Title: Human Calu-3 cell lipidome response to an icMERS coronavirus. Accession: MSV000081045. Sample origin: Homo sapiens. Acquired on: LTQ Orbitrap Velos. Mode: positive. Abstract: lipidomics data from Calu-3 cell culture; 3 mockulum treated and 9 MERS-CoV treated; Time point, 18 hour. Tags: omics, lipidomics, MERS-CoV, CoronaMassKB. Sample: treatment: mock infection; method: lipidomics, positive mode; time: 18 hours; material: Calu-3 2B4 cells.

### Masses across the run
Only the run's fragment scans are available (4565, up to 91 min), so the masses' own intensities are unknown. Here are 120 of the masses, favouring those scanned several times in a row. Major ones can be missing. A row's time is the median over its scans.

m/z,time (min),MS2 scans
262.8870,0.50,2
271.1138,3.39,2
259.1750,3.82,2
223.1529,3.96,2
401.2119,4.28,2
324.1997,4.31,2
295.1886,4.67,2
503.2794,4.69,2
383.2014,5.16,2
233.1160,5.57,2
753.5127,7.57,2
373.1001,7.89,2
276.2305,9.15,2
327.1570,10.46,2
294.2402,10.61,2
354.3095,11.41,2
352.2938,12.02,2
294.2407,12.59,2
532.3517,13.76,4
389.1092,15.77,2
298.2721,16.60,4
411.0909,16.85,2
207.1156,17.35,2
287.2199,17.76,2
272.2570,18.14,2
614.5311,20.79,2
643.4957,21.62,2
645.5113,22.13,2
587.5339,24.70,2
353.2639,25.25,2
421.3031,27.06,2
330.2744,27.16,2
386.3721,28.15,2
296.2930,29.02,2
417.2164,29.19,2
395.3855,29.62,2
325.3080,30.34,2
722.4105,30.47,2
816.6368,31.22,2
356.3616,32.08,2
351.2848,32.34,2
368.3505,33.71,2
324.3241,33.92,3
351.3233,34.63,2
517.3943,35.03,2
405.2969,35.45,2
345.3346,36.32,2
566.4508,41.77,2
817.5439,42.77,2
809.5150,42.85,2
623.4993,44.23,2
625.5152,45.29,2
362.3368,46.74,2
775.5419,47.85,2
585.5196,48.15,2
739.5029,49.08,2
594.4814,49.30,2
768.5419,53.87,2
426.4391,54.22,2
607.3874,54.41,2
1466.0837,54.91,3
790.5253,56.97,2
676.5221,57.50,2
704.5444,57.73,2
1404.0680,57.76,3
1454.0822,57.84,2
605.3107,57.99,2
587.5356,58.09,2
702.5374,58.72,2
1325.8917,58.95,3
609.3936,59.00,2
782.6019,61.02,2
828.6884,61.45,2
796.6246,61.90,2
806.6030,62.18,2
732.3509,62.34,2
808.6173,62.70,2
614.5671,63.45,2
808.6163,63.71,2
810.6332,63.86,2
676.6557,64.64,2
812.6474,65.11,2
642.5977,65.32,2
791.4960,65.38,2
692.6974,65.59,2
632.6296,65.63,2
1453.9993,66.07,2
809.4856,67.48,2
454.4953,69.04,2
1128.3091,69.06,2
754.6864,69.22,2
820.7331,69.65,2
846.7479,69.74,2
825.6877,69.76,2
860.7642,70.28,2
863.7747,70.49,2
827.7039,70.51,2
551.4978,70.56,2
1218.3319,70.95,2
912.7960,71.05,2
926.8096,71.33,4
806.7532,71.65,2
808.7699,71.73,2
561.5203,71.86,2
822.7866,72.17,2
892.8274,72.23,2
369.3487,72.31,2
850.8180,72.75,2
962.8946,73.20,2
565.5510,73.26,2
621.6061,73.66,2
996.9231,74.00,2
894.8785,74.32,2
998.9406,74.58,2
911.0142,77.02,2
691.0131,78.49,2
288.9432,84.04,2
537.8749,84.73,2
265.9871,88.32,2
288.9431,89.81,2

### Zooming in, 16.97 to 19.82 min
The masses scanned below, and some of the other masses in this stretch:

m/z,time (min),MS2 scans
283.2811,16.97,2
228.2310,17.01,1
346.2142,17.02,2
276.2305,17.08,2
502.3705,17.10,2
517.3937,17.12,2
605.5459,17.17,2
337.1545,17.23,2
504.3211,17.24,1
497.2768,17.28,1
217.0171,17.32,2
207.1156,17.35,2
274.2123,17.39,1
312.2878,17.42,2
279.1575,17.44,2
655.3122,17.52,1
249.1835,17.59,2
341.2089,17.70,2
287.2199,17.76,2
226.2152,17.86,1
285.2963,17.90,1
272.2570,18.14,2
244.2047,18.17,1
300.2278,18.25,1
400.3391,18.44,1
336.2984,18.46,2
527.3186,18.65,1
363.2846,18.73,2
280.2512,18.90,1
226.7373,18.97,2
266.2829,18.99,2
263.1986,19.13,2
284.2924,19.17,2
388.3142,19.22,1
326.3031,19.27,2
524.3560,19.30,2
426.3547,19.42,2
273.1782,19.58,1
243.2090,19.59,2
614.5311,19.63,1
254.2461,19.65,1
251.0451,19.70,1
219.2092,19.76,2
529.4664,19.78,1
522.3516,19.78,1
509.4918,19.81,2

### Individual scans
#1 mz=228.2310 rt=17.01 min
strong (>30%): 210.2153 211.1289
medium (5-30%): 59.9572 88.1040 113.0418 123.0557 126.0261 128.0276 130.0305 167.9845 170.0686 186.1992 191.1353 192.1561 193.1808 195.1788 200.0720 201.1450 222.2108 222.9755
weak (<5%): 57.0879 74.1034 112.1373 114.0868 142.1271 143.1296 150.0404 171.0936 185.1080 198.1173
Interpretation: Ion formula probably C14H30NO+. A better scan would help confirm this. Some main peaks are unassigned, so the spectrum may be mixed.

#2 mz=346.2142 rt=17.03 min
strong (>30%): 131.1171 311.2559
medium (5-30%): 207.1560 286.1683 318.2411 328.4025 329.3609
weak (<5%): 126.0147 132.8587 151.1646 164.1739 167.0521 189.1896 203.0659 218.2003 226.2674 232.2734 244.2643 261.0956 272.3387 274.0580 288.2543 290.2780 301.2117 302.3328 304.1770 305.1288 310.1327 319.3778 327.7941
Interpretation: Ion formula probably C24H28NO+. A better scan would help confirm this. Some main peaks are unassigned, so the spectrum may be mixed.

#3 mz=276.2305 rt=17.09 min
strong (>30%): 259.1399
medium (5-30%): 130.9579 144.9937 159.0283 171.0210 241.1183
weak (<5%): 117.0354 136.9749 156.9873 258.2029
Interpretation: The ion is C18H30NO+. A better scan would help confirm this. Some main peaks are unassigned, so the spectrum may be mixed.

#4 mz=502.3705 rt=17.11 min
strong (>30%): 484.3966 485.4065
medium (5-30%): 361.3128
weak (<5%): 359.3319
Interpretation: The ion is C27H52NO7+. A better scan would help confirm this. Some main peaks are unassigned, so the spectrum may be mixed.

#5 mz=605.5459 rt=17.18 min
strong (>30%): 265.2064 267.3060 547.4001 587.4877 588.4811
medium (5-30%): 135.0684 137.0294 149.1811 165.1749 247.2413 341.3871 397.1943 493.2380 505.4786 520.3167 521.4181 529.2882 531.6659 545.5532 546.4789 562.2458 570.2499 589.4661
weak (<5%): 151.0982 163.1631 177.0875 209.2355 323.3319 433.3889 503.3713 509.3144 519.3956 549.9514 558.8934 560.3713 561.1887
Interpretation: Ion formula probably C39H73O4+.

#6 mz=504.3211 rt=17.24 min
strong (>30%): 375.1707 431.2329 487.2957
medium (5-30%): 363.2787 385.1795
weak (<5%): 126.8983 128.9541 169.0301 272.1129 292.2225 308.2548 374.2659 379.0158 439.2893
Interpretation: Ion formula probably C29H47NO4P+.
Assigned peaks:
  375.1707: C21H28O4P+
  431.2329: C25H36O4P+ loss of C4H11N
  487.2957: C29H44O4P+ loss of NH3
Structure candidates for C29H43O4P [M+NH4]+, most likely first:
  CC(C)(C)c1cc2c(c(C(C)(C)C)c1)OP(=O)(O)Oc1c(cc(C(C)(C)C)cc1C(C)(C)C)C2, p=0.47
  not listed, p=0.53

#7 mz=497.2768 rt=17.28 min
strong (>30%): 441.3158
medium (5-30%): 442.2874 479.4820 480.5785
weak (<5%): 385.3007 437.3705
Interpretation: The ion is C28H43NaO4P+. This ion alone may not settle the call. Some main peaks are unassigned, so the spectrum may be mixed.

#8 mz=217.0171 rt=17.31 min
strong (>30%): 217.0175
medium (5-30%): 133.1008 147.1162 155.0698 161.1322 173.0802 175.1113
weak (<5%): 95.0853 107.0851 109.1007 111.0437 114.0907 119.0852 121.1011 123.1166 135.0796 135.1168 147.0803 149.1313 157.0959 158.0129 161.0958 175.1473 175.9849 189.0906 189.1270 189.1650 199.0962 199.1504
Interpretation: Low-mass fragments fit 111.0437 C6H7O2+.

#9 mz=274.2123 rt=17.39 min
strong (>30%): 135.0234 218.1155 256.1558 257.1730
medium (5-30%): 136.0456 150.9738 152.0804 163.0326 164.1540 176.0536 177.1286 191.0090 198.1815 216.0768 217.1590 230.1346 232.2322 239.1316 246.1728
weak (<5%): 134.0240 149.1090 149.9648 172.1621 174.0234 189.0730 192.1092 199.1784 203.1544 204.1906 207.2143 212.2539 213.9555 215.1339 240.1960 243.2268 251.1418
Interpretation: The ion is C16H29NNaO+. This ion alone may not settle the call.

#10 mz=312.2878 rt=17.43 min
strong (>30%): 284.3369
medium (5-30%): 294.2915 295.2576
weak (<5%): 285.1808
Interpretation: Ion formula probably C19H38NO2+. Some main peaks are unassigned, so the spectrum may be mixed.

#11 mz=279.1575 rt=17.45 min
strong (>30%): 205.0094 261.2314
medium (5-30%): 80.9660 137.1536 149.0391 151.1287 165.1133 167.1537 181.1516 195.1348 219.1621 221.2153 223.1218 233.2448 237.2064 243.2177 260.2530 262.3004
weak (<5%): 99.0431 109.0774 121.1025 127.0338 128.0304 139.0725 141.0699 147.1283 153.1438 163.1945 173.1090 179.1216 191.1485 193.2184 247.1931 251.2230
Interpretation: The ion is C16H23O4+. A better scan would help confirm this. Some main peaks are unassigned, so the spectrum may be mixed.

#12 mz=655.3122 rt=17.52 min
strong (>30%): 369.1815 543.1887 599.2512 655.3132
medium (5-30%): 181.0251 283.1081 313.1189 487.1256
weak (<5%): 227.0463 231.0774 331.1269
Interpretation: Losses from the precursor: C4H8 to 599.2512. Candidate ion formulas, none certain: C40H44N2NaO5+, score 0.24.

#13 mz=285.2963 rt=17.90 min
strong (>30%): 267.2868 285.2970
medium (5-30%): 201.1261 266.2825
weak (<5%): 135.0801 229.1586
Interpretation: Ion formula probably C18H38NO+. What was isolated is the M+1 isotope of that ion.

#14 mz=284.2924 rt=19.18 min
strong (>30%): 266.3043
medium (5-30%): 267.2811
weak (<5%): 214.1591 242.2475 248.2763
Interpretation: Ion formula probably C18H38NO+. Some main peaks are unassigned, so the spectrum may be mixed.

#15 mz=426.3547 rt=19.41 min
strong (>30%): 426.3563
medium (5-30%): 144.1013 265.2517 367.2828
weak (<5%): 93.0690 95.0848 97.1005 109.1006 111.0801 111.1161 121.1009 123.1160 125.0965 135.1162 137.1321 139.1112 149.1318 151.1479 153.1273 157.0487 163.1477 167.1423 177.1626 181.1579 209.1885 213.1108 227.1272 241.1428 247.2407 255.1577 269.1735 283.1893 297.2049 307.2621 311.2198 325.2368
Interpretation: The ion is C25H48NO4+. Class: Fatty Acyls.
Assigned peaks:
  93.0690: C7H9+
  95.0848: C7H11+
  97.1005: C7H13+
  109.1006: C8H13+
  111.0801: C7H11O+
  111.1161: C8H15+
  121.1009: C9H13+
  123.1160: C9H15+
  125.0965: C8H13O+
  135.1162: C10H15+
  137.1321: C10H17+
  139.1112: C9H15O+
  144.1013: C7H14NO2+
  149.1318: C11H17+
  151.1479: C11H19+
  153.1273: C10H17O+
  157.0487: C7H9O4+
  163.1477: C12H19+
  167.1423: C11H19O+
  177.1626: C13H21+
  181.1579: C12H21O+
  209.1885: C14H25O+
  213.1108: C11H17O4+
  227.1272: C12H19O4+
  241.1428: C13H21O4+
  247.2407: C18H31+
  255.1577: C14H23O4+
  265.2517: C18H33O+
  269.1735: C15H25O4+
  283.1893: C16H27O4+
  297.2049: C17H29O4+
  307.2621: C20H35O2+
  311.2198: C18H31O4+
  325.2368: C19H33O4+
  367.2828: C22H39O4+ loss of C3H9N
  426.3563: C25H48NO4+ precursor

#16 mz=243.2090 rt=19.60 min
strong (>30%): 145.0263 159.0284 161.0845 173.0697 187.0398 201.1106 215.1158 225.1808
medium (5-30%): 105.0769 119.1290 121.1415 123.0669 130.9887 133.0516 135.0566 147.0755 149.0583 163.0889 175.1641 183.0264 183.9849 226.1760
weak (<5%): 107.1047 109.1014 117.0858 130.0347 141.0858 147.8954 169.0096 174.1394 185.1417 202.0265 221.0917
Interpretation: The ion is C18H27+. A better scan would help confirm this. Some main peaks are unassigned, so the spectrum may be mixed.

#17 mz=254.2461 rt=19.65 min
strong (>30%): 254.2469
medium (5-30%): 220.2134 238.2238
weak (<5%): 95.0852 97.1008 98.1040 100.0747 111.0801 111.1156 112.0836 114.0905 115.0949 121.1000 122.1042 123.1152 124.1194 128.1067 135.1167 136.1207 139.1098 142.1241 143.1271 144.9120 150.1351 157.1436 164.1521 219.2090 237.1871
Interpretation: The ion is C16H32NO+. A better scan would help confirm this.

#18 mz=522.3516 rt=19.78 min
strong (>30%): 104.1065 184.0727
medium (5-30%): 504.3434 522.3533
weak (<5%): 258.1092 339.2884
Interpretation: Lipid: LPC 18:1 (C26H52NO7P, [M+H]+).
Assigned peaks:
  104.1065: C5H14NO+
  184.0727: C5H15NO4P+
  504.3434: C26H51NO6P+ loss of H2O
  522.3533: C26H53NO7P+ precursor

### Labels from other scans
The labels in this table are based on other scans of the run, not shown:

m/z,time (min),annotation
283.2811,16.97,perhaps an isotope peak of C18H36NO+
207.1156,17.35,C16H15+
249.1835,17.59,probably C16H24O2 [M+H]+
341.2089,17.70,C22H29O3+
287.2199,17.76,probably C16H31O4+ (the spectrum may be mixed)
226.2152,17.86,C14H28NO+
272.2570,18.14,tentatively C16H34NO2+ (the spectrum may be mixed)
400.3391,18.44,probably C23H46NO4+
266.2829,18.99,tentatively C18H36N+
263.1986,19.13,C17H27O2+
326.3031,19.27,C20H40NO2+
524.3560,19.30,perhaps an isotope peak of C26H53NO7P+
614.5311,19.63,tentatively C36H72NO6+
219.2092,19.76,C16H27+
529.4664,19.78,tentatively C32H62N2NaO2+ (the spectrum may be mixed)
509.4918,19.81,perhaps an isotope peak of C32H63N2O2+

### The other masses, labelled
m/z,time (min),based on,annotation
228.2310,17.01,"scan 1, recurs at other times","tentatively C14H30NO+ (the spectrum may be mixed) (perhaps background, or a peak's tail)"
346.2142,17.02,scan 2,tentatively C24H28NO+ (the spectrum may be mixed)
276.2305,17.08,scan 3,probably C18H30NO+ (the spectrum may be mixed)
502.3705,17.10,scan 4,probably C27H52NO7+ (the spectrum may be mixed)
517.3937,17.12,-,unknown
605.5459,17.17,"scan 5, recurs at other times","tentatively C39H73O4+ (perhaps background, or a peak's tail)"
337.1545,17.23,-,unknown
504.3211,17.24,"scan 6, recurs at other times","tentatively C29H47NO4P+ (perhaps background, or a peak's tail)"
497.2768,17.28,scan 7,probably C28H43NaO4P+ (the spectrum may be mixed)
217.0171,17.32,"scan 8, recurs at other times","unknown (perhaps background, or a peak's tail)"
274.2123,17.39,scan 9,probably C16H29NNaO+
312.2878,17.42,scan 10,tentatively C19H38NO2+ (the spectrum may be mixed)
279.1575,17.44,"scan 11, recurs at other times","probably C16H23O4+ (the spectrum may be mixed) (perhaps background, or a peak's tail)"
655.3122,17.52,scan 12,unknown
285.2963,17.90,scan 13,perhaps an isotope peak of C18H38NO+
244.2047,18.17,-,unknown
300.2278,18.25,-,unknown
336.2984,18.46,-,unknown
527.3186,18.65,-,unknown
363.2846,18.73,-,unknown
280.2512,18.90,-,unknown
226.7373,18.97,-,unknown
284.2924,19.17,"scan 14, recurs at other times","tentatively C18H38NO+ (the spectrum may be mixed) (perhaps background, or a peak's tail)"
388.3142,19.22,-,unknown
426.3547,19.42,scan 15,C25H48NO4+
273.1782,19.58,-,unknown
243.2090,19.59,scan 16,probably C18H27+ (the spectrum may be mixed)
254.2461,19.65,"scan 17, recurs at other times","probably C16H32NO+ (perhaps background, or a peak's tail)"
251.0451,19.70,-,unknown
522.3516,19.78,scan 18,"LPC 18:1, C26H52NO7P [M+H]+"